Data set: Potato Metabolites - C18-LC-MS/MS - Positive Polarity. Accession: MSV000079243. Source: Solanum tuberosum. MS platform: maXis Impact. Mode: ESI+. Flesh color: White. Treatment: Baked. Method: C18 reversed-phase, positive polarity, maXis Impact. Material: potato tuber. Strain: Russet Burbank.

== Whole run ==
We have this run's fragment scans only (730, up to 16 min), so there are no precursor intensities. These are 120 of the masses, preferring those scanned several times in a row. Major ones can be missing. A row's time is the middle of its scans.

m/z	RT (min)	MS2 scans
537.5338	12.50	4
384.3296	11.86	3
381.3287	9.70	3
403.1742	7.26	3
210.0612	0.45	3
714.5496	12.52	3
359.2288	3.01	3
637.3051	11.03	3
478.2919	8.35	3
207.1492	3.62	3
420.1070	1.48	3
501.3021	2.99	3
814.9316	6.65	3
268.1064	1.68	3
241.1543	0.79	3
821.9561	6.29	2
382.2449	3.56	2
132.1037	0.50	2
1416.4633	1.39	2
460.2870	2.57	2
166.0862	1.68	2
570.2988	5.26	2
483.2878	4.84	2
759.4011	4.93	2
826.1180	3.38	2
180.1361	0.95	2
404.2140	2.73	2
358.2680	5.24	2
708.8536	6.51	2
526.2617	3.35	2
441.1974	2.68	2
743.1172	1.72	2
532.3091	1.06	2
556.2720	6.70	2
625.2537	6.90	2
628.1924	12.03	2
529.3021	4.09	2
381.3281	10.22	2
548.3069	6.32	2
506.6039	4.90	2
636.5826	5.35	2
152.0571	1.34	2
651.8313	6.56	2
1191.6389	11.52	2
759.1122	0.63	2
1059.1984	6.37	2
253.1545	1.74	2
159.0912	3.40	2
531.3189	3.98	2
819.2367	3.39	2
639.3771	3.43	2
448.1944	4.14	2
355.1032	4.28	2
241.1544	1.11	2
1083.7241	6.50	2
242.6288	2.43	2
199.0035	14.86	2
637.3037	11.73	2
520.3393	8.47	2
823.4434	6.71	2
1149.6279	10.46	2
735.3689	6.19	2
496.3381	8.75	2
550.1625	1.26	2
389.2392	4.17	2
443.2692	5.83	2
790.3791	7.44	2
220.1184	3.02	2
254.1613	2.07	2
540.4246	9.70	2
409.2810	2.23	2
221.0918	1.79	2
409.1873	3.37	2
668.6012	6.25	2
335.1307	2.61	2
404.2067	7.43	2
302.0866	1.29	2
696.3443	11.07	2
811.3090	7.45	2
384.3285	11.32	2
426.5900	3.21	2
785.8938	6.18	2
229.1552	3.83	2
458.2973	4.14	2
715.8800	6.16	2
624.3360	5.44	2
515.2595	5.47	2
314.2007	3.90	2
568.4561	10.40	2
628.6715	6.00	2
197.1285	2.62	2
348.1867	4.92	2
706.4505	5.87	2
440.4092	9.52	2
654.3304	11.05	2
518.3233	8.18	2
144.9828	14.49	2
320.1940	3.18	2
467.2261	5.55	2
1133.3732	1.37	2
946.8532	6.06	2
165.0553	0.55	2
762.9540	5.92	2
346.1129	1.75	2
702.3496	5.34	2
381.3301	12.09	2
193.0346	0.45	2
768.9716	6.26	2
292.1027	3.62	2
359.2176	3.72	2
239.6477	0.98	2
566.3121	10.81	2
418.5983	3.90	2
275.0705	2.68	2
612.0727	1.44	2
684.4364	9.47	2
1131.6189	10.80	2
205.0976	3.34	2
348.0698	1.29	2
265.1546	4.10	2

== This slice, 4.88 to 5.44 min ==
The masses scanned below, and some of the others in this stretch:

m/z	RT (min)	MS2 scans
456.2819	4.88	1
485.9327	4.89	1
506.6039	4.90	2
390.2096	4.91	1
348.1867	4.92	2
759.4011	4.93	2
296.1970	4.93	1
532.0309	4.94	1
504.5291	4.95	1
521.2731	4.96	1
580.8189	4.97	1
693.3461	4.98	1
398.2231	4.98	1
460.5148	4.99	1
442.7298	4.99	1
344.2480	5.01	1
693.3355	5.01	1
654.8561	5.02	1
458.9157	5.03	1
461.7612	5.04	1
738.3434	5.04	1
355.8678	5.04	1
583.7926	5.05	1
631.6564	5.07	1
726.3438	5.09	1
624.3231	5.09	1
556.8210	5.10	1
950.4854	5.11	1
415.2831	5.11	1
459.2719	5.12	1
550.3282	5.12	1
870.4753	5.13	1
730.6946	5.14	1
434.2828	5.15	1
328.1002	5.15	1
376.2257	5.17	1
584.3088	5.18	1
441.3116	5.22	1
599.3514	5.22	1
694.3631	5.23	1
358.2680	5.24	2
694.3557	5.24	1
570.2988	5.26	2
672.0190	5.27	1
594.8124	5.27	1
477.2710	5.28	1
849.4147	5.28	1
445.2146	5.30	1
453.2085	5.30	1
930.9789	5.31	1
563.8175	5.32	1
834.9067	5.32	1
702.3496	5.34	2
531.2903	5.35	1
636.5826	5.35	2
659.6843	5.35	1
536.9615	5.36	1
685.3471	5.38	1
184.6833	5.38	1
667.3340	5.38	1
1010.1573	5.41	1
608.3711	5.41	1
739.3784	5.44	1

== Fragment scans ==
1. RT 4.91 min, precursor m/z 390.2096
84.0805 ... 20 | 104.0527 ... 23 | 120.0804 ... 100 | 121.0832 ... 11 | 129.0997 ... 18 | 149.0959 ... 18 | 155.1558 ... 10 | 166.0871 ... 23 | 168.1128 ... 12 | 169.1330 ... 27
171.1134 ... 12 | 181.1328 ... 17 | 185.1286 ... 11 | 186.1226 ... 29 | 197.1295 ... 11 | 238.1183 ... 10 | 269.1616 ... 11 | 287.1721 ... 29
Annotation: Fragments with one fitting formula: 84.0805 C5H10N+.

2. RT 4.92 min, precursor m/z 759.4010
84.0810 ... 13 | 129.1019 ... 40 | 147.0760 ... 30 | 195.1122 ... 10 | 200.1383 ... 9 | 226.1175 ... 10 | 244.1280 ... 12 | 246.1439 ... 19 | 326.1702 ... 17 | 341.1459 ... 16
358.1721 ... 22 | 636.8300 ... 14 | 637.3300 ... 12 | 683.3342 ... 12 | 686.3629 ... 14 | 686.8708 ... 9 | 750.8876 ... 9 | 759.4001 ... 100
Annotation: Fragments with one fitting formula: 147.0760 C5H11N2O3+, 84.0810 C5H10N+.

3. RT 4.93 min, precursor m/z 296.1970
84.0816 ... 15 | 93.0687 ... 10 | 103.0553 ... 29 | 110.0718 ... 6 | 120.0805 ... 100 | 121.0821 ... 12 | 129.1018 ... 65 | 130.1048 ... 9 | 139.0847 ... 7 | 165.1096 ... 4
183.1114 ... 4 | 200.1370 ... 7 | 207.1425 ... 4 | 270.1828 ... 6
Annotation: Best ion formula, uncertain: C15H26N3O3+. A better scan would help confirm this.
Peaks:
  84.0816 C5H10N+
  93.0687 C7H9+
  103.0553 C8H7+ loss of C7H19N3O3
  110.0718 C5H8N3+ loss of C10H18O3
  183.1114 C9H15N2O2+ loss of C6H11NO
  270.1828 C13H24N3O3+ loss of C2H2

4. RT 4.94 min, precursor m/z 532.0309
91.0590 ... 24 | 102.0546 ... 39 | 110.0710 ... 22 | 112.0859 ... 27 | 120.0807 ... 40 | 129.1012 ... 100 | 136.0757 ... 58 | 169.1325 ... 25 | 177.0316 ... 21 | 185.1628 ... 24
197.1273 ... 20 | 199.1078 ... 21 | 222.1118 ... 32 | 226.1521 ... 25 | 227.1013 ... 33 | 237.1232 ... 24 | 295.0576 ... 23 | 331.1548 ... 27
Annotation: Fragments with one fitting formula: 102.0546 C4H8NO2+.

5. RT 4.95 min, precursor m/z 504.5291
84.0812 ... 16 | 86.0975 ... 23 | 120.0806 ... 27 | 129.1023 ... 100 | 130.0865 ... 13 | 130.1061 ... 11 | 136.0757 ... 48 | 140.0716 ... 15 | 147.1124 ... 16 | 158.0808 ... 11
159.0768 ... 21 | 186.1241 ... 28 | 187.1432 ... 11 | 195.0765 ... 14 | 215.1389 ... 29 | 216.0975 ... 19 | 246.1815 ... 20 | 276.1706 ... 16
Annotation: Fragments with one fitting formula: 147.1124 C6H15N2O2+, 140.0716 C7H10NO2+, 86.0975 C5H12N+, 84.0812 C5H10N+.

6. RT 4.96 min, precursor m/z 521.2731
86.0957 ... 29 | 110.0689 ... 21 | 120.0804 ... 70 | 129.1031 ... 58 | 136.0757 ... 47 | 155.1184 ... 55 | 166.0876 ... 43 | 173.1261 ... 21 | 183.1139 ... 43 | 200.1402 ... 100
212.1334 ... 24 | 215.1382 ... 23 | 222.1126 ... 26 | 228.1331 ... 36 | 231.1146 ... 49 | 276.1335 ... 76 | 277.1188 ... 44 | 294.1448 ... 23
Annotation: Fragments with one fitting formula: 86.0957 C5H12N+.

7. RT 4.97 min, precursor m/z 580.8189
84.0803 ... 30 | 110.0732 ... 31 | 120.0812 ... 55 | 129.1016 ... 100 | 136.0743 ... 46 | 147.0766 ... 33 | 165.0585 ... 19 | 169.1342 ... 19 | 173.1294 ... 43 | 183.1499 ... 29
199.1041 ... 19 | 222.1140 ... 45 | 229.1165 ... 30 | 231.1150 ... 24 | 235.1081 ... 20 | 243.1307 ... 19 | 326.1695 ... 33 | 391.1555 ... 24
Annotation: Fragments with one fitting formula: 84.0803 C5H10N+.

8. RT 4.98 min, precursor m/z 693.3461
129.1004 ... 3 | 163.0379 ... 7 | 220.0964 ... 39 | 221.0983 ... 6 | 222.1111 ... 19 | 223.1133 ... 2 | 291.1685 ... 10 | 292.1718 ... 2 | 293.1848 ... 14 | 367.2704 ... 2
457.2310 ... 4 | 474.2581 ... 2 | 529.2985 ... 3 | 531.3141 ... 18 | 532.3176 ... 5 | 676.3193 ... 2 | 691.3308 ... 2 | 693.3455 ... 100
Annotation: Likely O=C(C=Cc1ccc(O)c(O)c1)NCCCN(CCCCNCCCNC(=O)CCc1ccc(O)c(O)c1)C(=O)CCc1ccc(O)c(O)c1 (C37H48N4O9, [M+H]+). Likely class: Phenols.
Possible structures for C37H48N4O9 [M+H]+ (probability):
  O=C(C=Cc1ccc(O)c(O)c1)NCCCN(CCCCNCCCNC(=O)CCc1ccc(O)c(O)c1)C(=O)CCc1ccc(O)c(O)c1 70%
  something else 30%
Peaks:
  220.0964 C12H14NO3+
  293.1848 C16H25N2O3+
  474.2581 C25H36N3O6+
  676.3193 C37H46N3O9+ loss of NH3
  693.3455 C37H49N4O9+ precursor

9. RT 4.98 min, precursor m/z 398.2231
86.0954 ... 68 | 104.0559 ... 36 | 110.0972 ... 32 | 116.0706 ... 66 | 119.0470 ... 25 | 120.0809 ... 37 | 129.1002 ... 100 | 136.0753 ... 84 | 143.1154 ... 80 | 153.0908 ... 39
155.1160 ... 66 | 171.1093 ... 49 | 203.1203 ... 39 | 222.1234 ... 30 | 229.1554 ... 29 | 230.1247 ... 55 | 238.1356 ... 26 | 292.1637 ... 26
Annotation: Fragments with one fitting formula: 116.0706 C5H10NO2+, 110.0972 C7H12N+, 86.0954 C5H12N+.

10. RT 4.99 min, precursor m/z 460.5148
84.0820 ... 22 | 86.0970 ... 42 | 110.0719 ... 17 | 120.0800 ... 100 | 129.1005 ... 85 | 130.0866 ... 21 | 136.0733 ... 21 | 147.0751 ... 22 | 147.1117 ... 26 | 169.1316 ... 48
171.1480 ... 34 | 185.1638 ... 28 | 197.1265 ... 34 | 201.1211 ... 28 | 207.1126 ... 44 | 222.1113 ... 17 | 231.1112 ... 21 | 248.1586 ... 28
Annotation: Fragments with one fitting formula: 147.1117 C6H15N2O2+, 86.0970 C5H12N+, 84.0820 C5H10N+.

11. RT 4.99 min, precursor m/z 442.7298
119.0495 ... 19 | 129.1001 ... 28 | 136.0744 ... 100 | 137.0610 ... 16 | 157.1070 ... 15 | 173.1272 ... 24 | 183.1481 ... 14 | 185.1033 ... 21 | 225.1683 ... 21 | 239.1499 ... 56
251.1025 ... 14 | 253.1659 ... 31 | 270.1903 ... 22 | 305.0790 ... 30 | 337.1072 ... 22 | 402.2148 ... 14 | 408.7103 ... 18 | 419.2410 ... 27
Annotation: Fragments with one fitting formula: 137.0610 C8H9O2+.

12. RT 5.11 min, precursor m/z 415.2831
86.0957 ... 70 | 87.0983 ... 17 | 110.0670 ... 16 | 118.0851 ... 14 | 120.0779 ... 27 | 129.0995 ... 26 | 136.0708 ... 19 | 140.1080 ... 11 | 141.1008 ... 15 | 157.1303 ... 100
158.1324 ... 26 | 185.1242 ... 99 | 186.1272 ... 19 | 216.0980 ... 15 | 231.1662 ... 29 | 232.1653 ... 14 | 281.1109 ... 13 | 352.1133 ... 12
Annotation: Fragments with one fitting formula: 140.1080 C8H14NO+, 118.0851 C5H12NO2+, 86.0957 C5H12N+.

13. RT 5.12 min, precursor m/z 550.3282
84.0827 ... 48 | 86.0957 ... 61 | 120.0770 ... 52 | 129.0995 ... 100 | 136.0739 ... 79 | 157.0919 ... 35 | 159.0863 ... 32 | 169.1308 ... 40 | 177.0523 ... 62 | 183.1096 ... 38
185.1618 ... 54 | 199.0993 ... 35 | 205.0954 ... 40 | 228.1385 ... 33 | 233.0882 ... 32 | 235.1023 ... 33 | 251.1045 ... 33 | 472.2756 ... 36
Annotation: Fragments with one fitting formula: 86.0957 C5H12N+.

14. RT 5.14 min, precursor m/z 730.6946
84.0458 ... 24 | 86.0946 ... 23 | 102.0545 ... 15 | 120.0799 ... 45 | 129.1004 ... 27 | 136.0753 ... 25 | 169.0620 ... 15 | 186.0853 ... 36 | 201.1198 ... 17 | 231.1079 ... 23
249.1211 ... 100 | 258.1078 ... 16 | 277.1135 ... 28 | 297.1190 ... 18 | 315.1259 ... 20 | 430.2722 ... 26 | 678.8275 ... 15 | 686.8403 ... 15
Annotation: Fragments with one fitting formula: 102.0545 C4H8NO2+.

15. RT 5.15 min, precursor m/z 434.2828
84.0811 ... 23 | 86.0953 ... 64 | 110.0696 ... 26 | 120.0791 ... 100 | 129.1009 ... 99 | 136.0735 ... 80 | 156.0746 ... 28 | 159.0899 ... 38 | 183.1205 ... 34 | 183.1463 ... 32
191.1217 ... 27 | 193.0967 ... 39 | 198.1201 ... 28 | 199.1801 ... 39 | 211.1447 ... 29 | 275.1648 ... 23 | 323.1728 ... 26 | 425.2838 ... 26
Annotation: Fragments with one fitting formula: 86.0953 C5H12N+, 84.0811 C5H10N+.

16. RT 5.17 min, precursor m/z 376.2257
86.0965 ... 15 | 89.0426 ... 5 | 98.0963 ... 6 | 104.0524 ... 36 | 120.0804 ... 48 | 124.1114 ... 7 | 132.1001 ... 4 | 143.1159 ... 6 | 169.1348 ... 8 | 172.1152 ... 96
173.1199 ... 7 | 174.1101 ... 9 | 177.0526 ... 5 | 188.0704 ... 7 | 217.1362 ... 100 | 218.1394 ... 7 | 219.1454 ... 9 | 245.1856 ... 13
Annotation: Best ion formula, uncertain: C17H34N3O4S+.
Possible structures for C17H33N3O4S [M+H]+ (probability):
  Met-Leu-Leu, CSCCC(N)C(=O)NC(CC(C)C)C(=O)NC(CC(C)C)C(=O)O 8%
  Met-Ile-Leu, CCC(C)C(NC(=O)C(N)CCSC)C(=O)NC(CC(C)C)C(=O)O 6%
  something else 86%
Peaks:
  86.0965 C5H12N+
  89.0426 C4H9S+
  98.0963 C6H12N+
  104.0524 C4H10NS+
  124.1114 C8H14N+
  169.1348 C9H17N2O+
  172.1152 C9H18NS+
  188.0704 C11H10NO2+
  217.1362 C10H21N2OS+ loss of C7H13NO3
  245.1856 C12H25N2O3+ loss of C5H9NOS

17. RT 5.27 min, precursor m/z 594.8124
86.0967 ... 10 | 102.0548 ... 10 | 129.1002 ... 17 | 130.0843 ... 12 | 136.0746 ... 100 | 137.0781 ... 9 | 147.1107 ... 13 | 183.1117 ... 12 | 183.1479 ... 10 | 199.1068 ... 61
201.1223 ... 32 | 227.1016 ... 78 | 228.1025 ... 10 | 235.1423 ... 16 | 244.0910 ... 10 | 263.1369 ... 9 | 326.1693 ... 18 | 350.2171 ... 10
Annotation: Fragments with one fitting formula: 102.0548 C4H8NO2+, 86.0967 C5H12N+.

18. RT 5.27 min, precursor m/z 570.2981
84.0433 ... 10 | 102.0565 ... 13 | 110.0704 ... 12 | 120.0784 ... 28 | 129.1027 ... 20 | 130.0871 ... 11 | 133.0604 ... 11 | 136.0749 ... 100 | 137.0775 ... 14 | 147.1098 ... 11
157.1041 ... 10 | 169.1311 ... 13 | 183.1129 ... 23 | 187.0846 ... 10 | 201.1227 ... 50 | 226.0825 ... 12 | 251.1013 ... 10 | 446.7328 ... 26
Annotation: Fragments with one fitting formula: 130.0871 C6H12NO2+.

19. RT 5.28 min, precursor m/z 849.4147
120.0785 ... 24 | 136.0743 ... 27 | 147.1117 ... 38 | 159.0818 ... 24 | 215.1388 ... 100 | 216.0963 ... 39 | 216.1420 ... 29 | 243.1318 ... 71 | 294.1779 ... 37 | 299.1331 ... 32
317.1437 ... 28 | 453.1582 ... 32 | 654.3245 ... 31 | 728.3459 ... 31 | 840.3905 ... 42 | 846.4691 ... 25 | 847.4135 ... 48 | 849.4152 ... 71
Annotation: Fragments with one fitting formula: 147.1117 C6H15N2O2+.

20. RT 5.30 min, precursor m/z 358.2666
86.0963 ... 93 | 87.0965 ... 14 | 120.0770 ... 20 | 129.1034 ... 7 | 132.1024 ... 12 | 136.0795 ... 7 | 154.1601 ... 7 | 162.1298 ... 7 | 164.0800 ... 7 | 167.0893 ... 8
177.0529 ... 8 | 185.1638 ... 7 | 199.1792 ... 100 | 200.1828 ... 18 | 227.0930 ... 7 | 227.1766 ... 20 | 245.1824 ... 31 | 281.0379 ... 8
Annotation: Fragments with one fitting formula: 154.1601 C10H20N+, 86.0963 C5H12N+.

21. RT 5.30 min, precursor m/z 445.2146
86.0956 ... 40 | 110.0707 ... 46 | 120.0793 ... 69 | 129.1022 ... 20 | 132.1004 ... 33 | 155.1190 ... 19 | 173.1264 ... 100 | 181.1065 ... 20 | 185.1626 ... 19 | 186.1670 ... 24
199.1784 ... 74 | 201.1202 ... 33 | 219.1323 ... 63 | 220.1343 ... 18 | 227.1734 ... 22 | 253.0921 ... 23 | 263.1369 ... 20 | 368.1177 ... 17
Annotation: Formula candidates: C19H30N6NaO5+ 0.22. Fragments with one fitting formula: 155.1190 C8H15N2O+, 86.0956 C5H12N+.

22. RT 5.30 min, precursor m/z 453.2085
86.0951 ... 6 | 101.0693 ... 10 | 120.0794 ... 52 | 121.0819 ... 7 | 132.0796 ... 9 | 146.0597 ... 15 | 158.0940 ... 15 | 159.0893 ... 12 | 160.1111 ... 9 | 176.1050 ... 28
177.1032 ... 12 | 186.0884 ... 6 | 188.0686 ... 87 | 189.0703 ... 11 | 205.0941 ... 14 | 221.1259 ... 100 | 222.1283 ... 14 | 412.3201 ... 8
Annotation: Likely CC(O)C(N)C(=O)NC(Cc1ccccc1)C(=O)NC(Cc1c[nH]c2ccccc12)C(=O)O or a close isomer (C24H28N4O5, [M+H]+). Likely class: Polypeptides.
Peaks:
  132.0796 C9H10N+
  146.0597 C9H8NO+
  160.1111 C11H14N+
  177.1032 C10H13N2O+
  186.0884 C7H12N3O3+
  205.0941 C6H13N4O4+

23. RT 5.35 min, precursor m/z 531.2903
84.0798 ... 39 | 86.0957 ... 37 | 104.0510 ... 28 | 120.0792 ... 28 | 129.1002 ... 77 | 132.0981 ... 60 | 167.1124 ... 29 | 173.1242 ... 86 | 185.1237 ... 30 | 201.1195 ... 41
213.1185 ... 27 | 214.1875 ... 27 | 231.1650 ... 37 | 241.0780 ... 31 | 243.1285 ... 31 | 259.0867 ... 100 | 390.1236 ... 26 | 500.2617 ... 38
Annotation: Fragments with one fitting formula: 86.0957 C5H12N+, 84.0798 C5H10N+.

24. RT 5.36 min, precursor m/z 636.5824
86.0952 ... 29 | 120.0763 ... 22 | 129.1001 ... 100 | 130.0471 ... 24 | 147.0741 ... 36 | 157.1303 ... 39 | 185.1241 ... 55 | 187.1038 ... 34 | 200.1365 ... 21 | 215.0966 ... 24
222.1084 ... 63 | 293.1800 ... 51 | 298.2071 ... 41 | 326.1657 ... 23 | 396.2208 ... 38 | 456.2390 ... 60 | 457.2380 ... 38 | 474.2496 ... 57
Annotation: Fragments with one fitting formula: 86.0952 C5H12N+.

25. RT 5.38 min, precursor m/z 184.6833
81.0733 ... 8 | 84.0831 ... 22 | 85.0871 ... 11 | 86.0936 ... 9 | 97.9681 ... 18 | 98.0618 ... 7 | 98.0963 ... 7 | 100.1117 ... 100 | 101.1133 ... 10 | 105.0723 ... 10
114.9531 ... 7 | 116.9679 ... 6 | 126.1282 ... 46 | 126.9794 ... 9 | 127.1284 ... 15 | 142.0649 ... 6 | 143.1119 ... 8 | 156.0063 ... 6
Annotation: Unassigned.

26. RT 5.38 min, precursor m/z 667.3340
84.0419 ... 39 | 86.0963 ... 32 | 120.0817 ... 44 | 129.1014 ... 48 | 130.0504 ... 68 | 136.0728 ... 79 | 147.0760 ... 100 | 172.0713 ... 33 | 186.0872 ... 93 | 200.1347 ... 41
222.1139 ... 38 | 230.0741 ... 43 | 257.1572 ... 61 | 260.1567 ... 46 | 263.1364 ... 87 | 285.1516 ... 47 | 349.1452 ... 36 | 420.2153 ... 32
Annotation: Fragments with one fitting formula: 147.0760 C5H11N2O3+, 130.0504 C5H8NO3+, 86.0963 C5H12N+.

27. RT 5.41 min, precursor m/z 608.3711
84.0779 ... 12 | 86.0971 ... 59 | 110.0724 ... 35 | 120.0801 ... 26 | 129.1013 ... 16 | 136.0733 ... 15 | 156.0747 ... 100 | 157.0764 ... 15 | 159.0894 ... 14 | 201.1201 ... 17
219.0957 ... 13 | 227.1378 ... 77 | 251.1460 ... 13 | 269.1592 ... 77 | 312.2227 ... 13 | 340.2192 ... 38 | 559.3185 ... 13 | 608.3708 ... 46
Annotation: Best ion formula, uncertain: C29H50N7O7+.
Peaks:
  86.0971 C5H12N+
  251.1460 C7H19N6O4+
  312.2227 C11H30N5O5+
  340.2192 C12H30N5O6+
  608.3708 C29H50N7O7+ precursor

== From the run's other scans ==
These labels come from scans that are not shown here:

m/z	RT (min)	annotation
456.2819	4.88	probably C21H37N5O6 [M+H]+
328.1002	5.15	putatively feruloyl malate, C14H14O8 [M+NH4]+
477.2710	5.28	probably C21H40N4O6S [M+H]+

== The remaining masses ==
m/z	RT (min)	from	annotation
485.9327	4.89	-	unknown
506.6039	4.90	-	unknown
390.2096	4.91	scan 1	unknown
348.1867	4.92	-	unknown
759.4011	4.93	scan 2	unknown
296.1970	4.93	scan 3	tentatively C15H26N3O3+
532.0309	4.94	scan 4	unknown
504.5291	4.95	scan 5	unknown
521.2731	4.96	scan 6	unknown
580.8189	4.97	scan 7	unknown
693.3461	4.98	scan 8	likely O=C(C=Cc1ccc(O)c(O)c1)NCCCN(CCCCNCCCNC(=O)CCc1ccc(O)c(O)c1)C(=O)CCc1ccc(O)c(O)c1, C37H48N4O9 [M+H]+
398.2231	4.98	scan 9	unknown
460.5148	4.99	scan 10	unknown
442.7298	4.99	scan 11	unknown
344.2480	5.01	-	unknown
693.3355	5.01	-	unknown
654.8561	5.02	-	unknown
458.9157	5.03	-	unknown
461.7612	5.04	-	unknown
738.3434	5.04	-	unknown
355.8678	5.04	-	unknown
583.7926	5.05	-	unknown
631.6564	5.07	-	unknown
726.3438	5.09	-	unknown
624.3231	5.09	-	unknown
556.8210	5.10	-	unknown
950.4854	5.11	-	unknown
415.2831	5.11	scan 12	unknown
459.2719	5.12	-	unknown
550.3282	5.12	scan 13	unknown
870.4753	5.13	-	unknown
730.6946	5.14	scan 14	unknown
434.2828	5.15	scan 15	unknown
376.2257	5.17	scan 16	tentatively C17H34N3O4S+
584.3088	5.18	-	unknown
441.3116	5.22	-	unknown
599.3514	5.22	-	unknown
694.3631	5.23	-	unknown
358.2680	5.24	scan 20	unknown
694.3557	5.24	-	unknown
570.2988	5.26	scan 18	unknown
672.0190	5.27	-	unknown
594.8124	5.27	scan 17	unknown
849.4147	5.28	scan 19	unknown
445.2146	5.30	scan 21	unknown
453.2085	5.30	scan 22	likely CC(O)C(N)C(=O)NC(Cc1ccccc1)C(=O)NC(Cc1c[nH]c2ccccc12)C(=O)O or an isomer, C24H28N4O5 [M+H]+
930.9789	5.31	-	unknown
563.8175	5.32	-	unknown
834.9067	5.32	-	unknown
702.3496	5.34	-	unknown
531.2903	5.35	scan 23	unknown
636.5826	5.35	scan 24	unknown
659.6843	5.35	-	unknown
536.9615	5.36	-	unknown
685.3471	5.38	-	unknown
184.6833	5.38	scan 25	unknown
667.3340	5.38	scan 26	unknown
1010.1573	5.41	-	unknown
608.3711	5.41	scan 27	tentatively C29H50N7O7+
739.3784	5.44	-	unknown